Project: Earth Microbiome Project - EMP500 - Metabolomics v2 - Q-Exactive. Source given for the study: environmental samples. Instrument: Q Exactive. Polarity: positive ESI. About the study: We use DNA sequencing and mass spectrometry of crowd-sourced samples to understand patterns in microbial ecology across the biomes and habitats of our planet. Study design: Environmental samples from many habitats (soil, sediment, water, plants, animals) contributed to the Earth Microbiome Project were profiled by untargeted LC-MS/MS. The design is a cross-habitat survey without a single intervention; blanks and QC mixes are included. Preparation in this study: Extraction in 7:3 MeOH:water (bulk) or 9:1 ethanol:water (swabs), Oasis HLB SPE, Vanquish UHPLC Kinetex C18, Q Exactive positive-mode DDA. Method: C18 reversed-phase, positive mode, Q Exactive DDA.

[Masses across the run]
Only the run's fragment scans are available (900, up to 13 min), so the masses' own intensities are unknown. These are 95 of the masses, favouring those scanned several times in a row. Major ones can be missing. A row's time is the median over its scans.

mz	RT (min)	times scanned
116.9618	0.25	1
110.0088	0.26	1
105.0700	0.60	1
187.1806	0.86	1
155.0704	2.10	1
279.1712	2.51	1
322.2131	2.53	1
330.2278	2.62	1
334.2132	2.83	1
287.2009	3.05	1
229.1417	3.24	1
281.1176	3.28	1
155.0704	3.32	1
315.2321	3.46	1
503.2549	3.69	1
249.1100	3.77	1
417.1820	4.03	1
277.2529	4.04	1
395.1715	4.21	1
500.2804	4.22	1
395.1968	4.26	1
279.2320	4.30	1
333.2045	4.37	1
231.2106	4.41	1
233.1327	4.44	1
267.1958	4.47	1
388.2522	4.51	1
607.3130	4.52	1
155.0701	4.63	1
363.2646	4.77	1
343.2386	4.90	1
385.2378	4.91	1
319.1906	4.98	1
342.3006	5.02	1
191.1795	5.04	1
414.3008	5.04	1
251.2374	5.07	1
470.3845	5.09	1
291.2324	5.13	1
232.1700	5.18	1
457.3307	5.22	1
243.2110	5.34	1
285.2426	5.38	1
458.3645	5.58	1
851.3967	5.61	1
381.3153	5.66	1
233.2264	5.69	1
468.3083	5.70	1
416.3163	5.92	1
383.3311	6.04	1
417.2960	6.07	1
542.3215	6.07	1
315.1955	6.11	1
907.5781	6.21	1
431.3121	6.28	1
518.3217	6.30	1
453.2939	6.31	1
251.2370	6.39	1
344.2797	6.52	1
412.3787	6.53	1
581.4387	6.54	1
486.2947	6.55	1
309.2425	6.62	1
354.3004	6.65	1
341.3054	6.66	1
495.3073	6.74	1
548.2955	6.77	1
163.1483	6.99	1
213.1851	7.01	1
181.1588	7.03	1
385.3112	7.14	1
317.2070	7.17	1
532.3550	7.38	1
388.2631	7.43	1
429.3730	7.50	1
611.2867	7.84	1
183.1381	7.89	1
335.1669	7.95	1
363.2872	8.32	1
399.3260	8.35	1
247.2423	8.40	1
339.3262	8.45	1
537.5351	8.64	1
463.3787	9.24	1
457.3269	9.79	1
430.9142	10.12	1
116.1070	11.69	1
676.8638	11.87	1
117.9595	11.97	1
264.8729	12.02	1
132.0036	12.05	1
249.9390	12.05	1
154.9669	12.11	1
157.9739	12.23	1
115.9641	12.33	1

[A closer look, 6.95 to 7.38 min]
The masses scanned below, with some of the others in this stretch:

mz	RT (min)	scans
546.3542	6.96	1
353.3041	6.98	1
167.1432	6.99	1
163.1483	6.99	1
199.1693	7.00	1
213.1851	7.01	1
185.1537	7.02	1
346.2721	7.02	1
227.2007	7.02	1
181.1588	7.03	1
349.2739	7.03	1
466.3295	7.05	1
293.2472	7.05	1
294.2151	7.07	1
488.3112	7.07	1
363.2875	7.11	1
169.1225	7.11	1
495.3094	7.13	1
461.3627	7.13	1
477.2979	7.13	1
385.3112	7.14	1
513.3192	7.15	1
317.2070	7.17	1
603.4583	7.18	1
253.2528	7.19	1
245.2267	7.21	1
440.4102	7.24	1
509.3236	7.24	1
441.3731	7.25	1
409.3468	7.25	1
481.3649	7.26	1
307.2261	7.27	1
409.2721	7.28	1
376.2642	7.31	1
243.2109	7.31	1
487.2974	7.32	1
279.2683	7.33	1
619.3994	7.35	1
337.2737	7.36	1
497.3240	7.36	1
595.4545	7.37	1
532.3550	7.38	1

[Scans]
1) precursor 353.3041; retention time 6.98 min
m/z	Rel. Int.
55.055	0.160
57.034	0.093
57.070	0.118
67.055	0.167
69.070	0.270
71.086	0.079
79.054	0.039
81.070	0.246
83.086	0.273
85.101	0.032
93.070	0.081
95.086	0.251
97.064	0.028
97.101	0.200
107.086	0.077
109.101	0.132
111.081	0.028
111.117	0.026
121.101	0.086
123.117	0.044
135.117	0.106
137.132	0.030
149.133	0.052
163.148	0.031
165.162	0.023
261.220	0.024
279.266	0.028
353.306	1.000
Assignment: Probably MG 19:1, C22H42O4, as [M+H-H2O]+. Estimated probability 0.85.
Fragment ions: 55.055 C4H7+; 57.034 C3H5O+; 57.070 C4H9+; 67.055 C5H7+; 69.070 C5H9+; 71.086 C5H11+; 79.054 C6H7+; 81.070 C6H9+; 83.086 C6H11+; 85.101 C6H13+; 93.070 C7H9+; 95.086 C7H11+; 97.064 C6H9O+; 97.101 C7H13+; 107.086 C8H11+; 109.101 C8H13+; 111.081 C7H11O+; 111.117 C8H15+; 123.117 C9H15+; 135.117 C10H15+; 149.133 C11H17+; 163.148 C12H19+; 353.306 C22H41O3+ precursor

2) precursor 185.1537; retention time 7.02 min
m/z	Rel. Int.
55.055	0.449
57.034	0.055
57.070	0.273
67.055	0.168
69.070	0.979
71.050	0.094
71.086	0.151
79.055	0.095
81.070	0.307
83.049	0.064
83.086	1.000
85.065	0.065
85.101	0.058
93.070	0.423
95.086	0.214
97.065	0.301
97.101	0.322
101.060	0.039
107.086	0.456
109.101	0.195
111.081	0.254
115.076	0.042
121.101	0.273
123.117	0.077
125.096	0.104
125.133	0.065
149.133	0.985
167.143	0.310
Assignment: [M+H]+ of C11H20O2; probably delta-Undecalactone, CCCCCCC1CCCC(=O)O1 or a near isomer. Estimated probability 0.80.
Structure candidates, most likely first: delta-Undecalactone, CCCCCCC1CCCC(=O)O1 as [M+H]+ 25%; 11-hydroxyundecanoic acid, O=C(O)CCCCCCCCCCO as [M+H-H2O]+ 6%; CCCCCCC1(C)CCC(=O)O1 as [M+H]+ 4%; none of these 65%
Fragment ions: 55.055 C4H7+; 57.034 C3H5O+; 57.070 C4H9+; 67.055 C5H7+; 69.070 C5H9+; 71.050 C4H7O+; 71.086 C5H11+; 79.055 C6H7+; 81.070 C6H9+; 83.049 C5H7O+; 83.086 C6H11+; 85.065 C5H9O+; 85.101 C6H13+; 93.070 C7H9+; 95.086 C7H11+; 97.065 C6H9O+; 97.101 C7H13+; 107.086 C8H11+; 109.101 C8H13+; 111.081 C7H11O+; 115.076 C6H11O2+; 123.117 C9H15+; 125.096 C8H13O+; 125.133 C9H17+; 149.133 C11H17+; 167.143 C11H19O+

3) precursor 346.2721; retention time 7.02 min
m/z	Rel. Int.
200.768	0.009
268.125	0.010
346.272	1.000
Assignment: Ion formula C20H37NNaO2+; adduct and structure open. This ion alone may not settle the call.

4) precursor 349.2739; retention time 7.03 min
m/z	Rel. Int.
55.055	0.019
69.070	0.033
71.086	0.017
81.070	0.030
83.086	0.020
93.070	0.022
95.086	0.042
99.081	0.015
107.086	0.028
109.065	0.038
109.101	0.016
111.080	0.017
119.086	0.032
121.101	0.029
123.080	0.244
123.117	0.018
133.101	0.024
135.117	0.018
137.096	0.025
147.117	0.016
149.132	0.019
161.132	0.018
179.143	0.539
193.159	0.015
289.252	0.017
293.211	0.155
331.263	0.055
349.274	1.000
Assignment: [M+H]+ of C22H36O3; a weak lead is 12,15-Epoxy-13,14-dimethyleicosa-10,12,14-trienoic acid, CCCCCc1oc(C=CCCCCCCCCC(=O)O)c(C)c1C or something close to it. Estimated probability 0.53.
Fragment ions: 69.070 C5H9+; 81.070 C6H9+; 93.070 C7H9+; 95.086 C7H11+; 107.086 C8H11+; 109.065 C7H9O+; 119.086 C9H11+; 123.080 C8H11O+; 133.101 C10H13+; 137.096 C9H13O+; 179.143 C12H19O+; 293.211 C18H29O3+; 331.263 C22H35O2+; 349.274 C22H37O3+ precursor

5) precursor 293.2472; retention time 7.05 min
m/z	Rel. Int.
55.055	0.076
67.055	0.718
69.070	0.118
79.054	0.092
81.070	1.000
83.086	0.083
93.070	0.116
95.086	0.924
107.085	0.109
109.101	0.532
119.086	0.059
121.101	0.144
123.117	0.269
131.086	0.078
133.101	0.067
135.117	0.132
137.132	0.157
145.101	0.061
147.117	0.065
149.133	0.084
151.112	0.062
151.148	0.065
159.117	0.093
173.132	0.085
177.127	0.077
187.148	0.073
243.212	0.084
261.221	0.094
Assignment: A weak lead: FA 18:3 methyl ester, C19H32O2, [M+H]+. Estimated probability 0.59.
Fragment ions: 55.055 C4H7+; 67.055 C5H7+; 69.070 C5H9+; 79.054 C6H7+; 81.070 C6H9+; 83.086 C6H11+; 93.070 C7H9+; 95.086 C7H11+; 107.085 C8H11+; 109.101 C8H13+; 119.086 C9H11+; 123.117 C9H15+; 131.086 C10H11+; 133.101 C10H13+; 135.117 C10H15+; 137.132 C10H17+; 145.101 C11H13+; 147.117 C11H15+; 149.133 C11H17+; 151.112 C10H15O+; 151.148 C11H19+; 159.117 C12H15+; 177.127 C12H17O+; 243.212 C18H27+; 261.221 C18H29O+

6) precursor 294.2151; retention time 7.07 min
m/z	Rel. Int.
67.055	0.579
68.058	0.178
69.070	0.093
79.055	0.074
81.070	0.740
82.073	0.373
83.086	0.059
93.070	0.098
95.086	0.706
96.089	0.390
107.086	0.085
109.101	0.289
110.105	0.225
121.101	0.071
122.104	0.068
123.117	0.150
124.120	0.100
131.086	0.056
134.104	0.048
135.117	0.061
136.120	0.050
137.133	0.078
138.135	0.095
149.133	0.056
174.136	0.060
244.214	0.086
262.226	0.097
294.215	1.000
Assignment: Ion formula probably C18H29O3+. What was isolated is the M+1 isotope of that ion. Estimated probability 0.70.

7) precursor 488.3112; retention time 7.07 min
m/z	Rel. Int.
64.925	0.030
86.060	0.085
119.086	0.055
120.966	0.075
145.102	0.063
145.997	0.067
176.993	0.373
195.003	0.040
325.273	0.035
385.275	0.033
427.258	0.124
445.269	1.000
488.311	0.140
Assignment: Probably LPE O-18:1, C23H48NO6P, as [M+Na]+. Estimated probability 0.71.
Fragment ions: 86.060 C4H8NO+; 119.086 C9H11+; 145.102 C11H13+; 145.997 C2H6NNaO3P+; 176.993 C3H7NaO5P+; 427.258 C21H41NaO5P+; 445.269 C21H43NaO6P+; 488.311 C23H48NNaO6P+ precursor

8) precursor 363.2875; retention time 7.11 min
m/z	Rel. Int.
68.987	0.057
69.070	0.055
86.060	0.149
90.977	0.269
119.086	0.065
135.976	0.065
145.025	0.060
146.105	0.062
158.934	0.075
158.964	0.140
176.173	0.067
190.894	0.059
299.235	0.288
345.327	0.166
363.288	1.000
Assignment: Ion formula C21H40NaO3+; adduct and structure open. This ion alone may not settle the call.

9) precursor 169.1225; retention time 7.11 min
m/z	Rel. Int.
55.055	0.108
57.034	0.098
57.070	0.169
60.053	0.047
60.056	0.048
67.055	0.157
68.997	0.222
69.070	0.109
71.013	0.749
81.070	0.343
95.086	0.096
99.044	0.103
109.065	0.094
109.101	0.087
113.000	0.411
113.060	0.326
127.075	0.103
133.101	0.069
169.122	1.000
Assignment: C10H17O2+; most likely C10H16O2 as [M+H]+. No structure assigned. Estimated probability 0.81.
Fragment ions: 55.055 C4H7+; 57.034 C3H5O+; 57.070 C4H9+; 67.055 C5H7+; 68.997 C3HO2+; 69.070 C5H9+; 71.013 C3H3O2+; 81.070 C6H9+; 95.086 C7H11+; 99.044 C5H7O2+; 109.065 C7H9O+; 109.101 C8H13+; 113.060 C6H9O2+; 127.075 C7H11O2+; 133.101 C10H13+; 169.122 C10H17O2+ precursor

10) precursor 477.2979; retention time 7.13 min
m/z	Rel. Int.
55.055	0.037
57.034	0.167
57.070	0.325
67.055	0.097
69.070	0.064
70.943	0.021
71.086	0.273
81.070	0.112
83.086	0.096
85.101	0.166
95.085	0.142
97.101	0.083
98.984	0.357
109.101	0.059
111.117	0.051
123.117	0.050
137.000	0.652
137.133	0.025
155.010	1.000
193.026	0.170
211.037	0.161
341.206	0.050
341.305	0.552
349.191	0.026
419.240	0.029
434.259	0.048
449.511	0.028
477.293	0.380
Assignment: Ion formula probably C24H46O7P+. This ion alone may not settle the call. Estimated probability 0.66.
Fragment ions: 57.034 C3H5O+; 57.070 C4H9+; 67.055 C5H7+; 69.070 C5H9+; 71.086 C5H11+; 81.070 C6H9+; 83.086 C6H11+; 85.101 C6H13+; 95.085 C7H11+; 97.101 C7H13+; 98.984 H4O4P+; 109.101 C8H13+; 111.117 C8H15+; 123.117 C9H15+; 137.000 C3H6O4P+; 155.010 C3H8O5P+; 193.026 C6H10O5P+; 211.037 C6H12O6P+; 341.305 C21H41O3+; 477.293 C24H46O7P+ precursor

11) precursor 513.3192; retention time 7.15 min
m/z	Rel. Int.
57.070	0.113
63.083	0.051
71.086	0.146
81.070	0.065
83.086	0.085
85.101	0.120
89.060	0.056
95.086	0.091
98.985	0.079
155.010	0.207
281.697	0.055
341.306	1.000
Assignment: Probably LPG 18:0, C24H49O9P, as [M+H]+. Estimated probability 0.70.
Fragment ions: 57.070 C4H9+; 71.086 C5H11+; 81.070 C6H9+; 83.086 C6H11+; 85.101 C6H13+; 89.060 C4H9O2+; 95.086 C7H11+; 98.985 H4O4P+; 155.010 C3H8O5P+; 341.306 C21H41O3+

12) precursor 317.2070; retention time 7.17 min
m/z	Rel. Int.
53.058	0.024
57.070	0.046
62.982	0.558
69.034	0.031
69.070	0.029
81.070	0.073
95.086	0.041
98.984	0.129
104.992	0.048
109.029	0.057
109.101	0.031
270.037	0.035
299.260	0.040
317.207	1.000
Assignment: Low-mass fragments fit 109.101 C8H13+, 109.029 C6H5O2+, 95.086 C7H11+, 81.070 C6H9+, 69.070 C5H9+, 69.034 C4H5O+, 57.070 C4H9+. No confident formula. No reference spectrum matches.

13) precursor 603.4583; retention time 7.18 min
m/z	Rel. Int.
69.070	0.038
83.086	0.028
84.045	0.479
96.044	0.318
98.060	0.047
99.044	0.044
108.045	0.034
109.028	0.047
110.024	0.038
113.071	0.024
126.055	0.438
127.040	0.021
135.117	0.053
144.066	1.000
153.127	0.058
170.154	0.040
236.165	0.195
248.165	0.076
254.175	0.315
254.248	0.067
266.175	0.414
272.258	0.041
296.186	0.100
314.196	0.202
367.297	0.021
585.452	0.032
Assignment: Ion formula probably C32H63N2O8+. Estimated probability 0.69.
Fragment ions: 84.045 C4H6NO+; 96.044 C5H6NO+; 98.060 C5H8NO+; 99.044 C5H7O2+; 109.028 C6H5O2+; 126.055 C6H8NO2+; 135.117 C10H15+; 144.066 C6H10NO3+; 153.127 C10H17O+; 236.165 C14H22NO2+; 248.165 C15H22NO2+; 254.175 C14H24NO3+; 254.248 C16H32NO+; 266.175 C15H24NO3+; 272.258 C16H34NO2+; 296.186 C16H26NO4+; 314.196 C16H28NO5+

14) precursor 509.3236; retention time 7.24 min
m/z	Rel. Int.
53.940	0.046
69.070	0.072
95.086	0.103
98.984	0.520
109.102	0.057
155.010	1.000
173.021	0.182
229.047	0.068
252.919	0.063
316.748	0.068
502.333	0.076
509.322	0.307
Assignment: A weak lead: LPG O-19:2, C25H49O8P, [M+H]+. Estimated probability 0.56.
Fragment ions: 69.070 C5H9+; 95.086 C7H11+; 98.984 H4O4P+; 109.102 C8H13+; 155.010 C3H8O5P+; 173.021 C3H10O6P+; 229.047 C6H14O7P+; 509.322 C25H50O8P+ precursor

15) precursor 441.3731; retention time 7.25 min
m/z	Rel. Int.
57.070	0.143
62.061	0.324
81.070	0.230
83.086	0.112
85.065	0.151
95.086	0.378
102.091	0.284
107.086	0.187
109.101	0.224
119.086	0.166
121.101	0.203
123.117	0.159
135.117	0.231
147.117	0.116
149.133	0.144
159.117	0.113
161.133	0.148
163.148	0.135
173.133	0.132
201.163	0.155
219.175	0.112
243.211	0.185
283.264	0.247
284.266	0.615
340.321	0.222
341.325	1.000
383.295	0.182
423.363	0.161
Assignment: Ion formula C30H49O2+; adduct and structure open. Estimated probability 0.99.
Fragment ions: 57.070 C4H9+; 81.070 C6H9+; 83.086 C6H11+; 85.065 C5H9O+; 95.086 C7H11+; 107.086 C8H11+; 109.101 C8H13+; 119.086 C9H11+; 123.117 C9H15+; 135.117 C10H15+; 147.117 C11H15+; 149.133 C11H17+; 159.117 C12H15+; 161.133 C12H17+; 163.148 C12H19+; 173.133 C13H17+; 201.163 C15H21+; 219.175 C15H23O+; 243.211 C18H27+; 283.264 C18H35O2+; 383.295 C26H39O2+; 423.363 C30H47O+

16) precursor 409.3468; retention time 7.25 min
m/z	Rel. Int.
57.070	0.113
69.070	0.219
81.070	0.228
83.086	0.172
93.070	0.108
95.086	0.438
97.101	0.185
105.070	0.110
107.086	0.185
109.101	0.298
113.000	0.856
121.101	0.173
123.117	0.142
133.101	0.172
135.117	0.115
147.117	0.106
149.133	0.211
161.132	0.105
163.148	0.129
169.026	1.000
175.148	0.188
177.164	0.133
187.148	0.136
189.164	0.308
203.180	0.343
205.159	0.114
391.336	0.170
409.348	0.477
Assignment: Ion formula C29H45O+; adduct and structure open. This scan alone may not settle the call. Estimated probability 0.97.
Fragment ions: 57.070 C4H9+; 69.070 C5H9+; 81.070 C6H9+; 83.086 C6H11+; 93.070 C7H9+; 95.086 C7H11+; 97.101 C7H13+; 105.070 C8H9+; 107.086 C8H11+; 109.101 C8H13+; 123.117 C9H15+; 133.101 C10H13+; 135.117 C10H15+; 147.117 C11H15+; 149.133 C11H17+; 161.132 C12H17+; 163.148 C12H19+; 175.148 C13H19+; 177.164 C13H21+; 187.148 C14H19+; 189.164 C14H21+; 203.180 C15H23+; 205.159 C14H21O+; 391.336 C29H43+; 409.348 C29H45O+ precursor

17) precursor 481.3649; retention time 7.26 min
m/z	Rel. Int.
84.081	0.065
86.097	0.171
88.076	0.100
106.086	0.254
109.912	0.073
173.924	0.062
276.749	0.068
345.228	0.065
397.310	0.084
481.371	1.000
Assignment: Low-mass fragments fit 106.086 C4H12NO2+, 88.076 C4H10NO+, 86.097 C5H12N+, 84.081 C5H10N+. Commonly read as 86.097 (leucine or isoleucine immonium), 84.081 (lysine or pipecolate immonium), though other structures fit. Ranked ion formulas (unconfirmed): C27H49N2O5+ 0.14. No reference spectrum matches.

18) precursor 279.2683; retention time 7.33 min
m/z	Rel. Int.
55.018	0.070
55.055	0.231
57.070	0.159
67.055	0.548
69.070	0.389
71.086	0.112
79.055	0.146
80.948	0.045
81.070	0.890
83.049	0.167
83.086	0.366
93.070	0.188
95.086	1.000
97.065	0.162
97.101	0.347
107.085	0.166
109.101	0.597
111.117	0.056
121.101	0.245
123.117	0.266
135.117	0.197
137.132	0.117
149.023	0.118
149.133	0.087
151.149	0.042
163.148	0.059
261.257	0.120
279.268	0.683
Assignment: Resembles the [M+H-H2O]+ spectrum of FA 16:1 (m/z 237.2213); the precursor differs by +C3H6. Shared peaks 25, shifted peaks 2. That gives C19H35O+. Likely change: C3H6 more (longer chain). The scaffold is a hypothesis.
Fragment ions: 55.055 C4H7+; 57.070 C4H9+; 67.055 C5H7+; 69.070 C5H9+; 71.086 C5H11+; 79.055 C6H7+; 81.070 C6H9+; 83.049 C5H7O+; 83.086 C6H11+; 93.070 C7H9+; 95.086 C7H11+; 97.065 C6H9O+; 97.101 C7H13+; 107.085 C8H11+; 109.101 C8H13+; 111.117 C8H15+; 123.117 C9H15+; 135.117 C10H15+; 137.132 C10H17+; 149.133 C11H17+; 151.149 C11H19+; 163.148 C12H19+; 261.257 C19H33+; 279.268 C19H35O+ precursor

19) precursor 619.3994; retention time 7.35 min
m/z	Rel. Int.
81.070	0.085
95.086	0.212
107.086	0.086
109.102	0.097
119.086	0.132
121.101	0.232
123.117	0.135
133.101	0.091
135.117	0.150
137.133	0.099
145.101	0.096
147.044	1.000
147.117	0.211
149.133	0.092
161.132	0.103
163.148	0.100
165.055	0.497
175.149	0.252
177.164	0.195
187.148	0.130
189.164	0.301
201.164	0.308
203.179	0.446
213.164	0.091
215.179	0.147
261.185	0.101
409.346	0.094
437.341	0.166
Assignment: [M+H]+ of C39H54O6; a weak lead is 3-O-cis-Coumaroylmaslinic acid, CC1(C)CCC2(C(=O)O)CCC3(C)C(=CCC4C5(C)CC(O)C(OC(=O)C=Cc6ccc(O)cc6)C(C)(C)C5CCC43C)C2C1 or something close to it. Estimated probability 0.52. Class: Prenol lipids.
Structure candidates for C39H54O6 [M+H]+, most likely first: 3-O-cis-Coumaroylmaslinic acid, CC1(C)CCC2(C(=O)O)CCC3(C)C(=CCC4C5(C)CC(O)C(OC(=O)C=Cc6ccc(O)cc6)C(C)(C)C5CCC43C)C2C1 17%; CC1CCC2(C(=O)O)CCC3(C)C(=CCC4C5(C)CC(O)C(OC(=O)C=Cc6ccc(O)cc6)C(C)(C)C5CCC43C)C2C1C 9%; none of these 74%
Fragment ions: 81.070 C6H9+; 95.086 C7H11+; 107.086 C8H11+; 109.102 C8H13+; 119.086 C9H11+; 123.117 C9H15+; 133.101 C10H13+; 135.117 C10H15+; 137.133 C10H17+; 145.101 C11H13+; 147.044 C9H7O2+; 147.117 C11H15+; 149.133 C11H17+; 161.132 C12H17+; 163.148 C12H19+; 165.055 C9H9O3+; 175.149 C13H19+; 177.164 C13H21+; 187.148 C14H19+; 189.164 C14H21+; 201.164 C15H21+; 203.179 C15H23+; 213.164 C16H21+; 215.179 C16H23+; 261.185 C17H25O2+; 409.346 C29H45O+; 437.341 C30H45O2+

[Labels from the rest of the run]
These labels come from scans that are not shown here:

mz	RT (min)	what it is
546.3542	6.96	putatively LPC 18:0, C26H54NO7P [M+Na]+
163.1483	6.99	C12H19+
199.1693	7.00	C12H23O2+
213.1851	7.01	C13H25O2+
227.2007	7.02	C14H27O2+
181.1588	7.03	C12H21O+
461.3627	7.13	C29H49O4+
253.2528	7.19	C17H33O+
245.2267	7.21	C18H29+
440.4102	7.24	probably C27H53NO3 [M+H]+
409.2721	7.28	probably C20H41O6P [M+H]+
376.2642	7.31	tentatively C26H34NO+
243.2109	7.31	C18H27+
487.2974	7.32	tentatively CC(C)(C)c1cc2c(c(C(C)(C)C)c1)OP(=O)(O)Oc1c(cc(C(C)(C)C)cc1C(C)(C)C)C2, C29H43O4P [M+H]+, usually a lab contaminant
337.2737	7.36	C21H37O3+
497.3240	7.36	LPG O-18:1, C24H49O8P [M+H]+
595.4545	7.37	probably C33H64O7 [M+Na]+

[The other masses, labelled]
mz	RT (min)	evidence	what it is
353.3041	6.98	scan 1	likely MG 19:1, C22H42O4 [M+H-H2O]+
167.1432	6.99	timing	probably [M+H-H2O]+ of the molecule that gives 185.1537 (likely delta-Undecalactone or an isomer)
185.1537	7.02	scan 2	likely delta-Undecalactone or an isomer, C11H20O2 [M+H]+
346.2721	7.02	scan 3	probably C20H37NNaO2+
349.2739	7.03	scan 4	tentatively 12,15-Epoxy-13,14-dimethyleicosa-10,12,14-trienoic acid or an isomer, C22H36O3 [M+H]+
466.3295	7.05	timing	probably [M+H]+ of the molecule that gives 488.3112 (likely LPE O-18:1)
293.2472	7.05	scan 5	tentatively FA 18:3 methyl ester, C19H32O2 [M+H]+
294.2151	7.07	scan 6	perhaps an isotope peak of C18H29O3+
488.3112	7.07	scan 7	likely LPE O-18:1, C23H48NO6P [M+Na]+
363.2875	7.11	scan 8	probably C21H40NaO3+
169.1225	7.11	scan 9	probably C10H16O2 [M+H]+
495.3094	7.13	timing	probably [M+H-H2O]+ of the molecule that gives 513.3192 (likely LPG 18:0)
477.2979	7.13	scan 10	tentatively C24H46O7P+
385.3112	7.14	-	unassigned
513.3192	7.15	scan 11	likely LPG 18:0, C24H49O9P [M+H]+
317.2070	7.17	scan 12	unassigned
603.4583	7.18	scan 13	tentatively C32H63N2O8+
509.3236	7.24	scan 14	tentatively LPG O-19:2, C25H49O8P [M+H]+
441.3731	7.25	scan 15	C30H49O2+
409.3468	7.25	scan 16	probably C29H45O+
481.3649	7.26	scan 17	unassigned
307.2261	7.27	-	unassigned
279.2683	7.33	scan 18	C19H35O+
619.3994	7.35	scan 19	tentatively 3-O-cis-Coumaroylmaslinic acid or an isomer, C39H54O6 [M+H]+
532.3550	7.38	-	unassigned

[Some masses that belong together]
- At 7.02 min, 2 masses probably come from one molecule, likely delta-Undecalactone or an isomer (C11H20O2): 185.1537 [M+H]+ and 167.1432 [M+H-H2O]+.
- At 7.07 min, 2 masses probably come from one molecule, likely LPE O-18:1 (C23H48NO6P): 488.3112 [M+Na]+ and 466.3295 [M+H]+.
- At 7.15 min, 2 masses probably come from one molecule, likely LPG 18:0 (C24H49O9P): 513.3192 [M+H]+ and 495.3094 [M+H-H2O]+.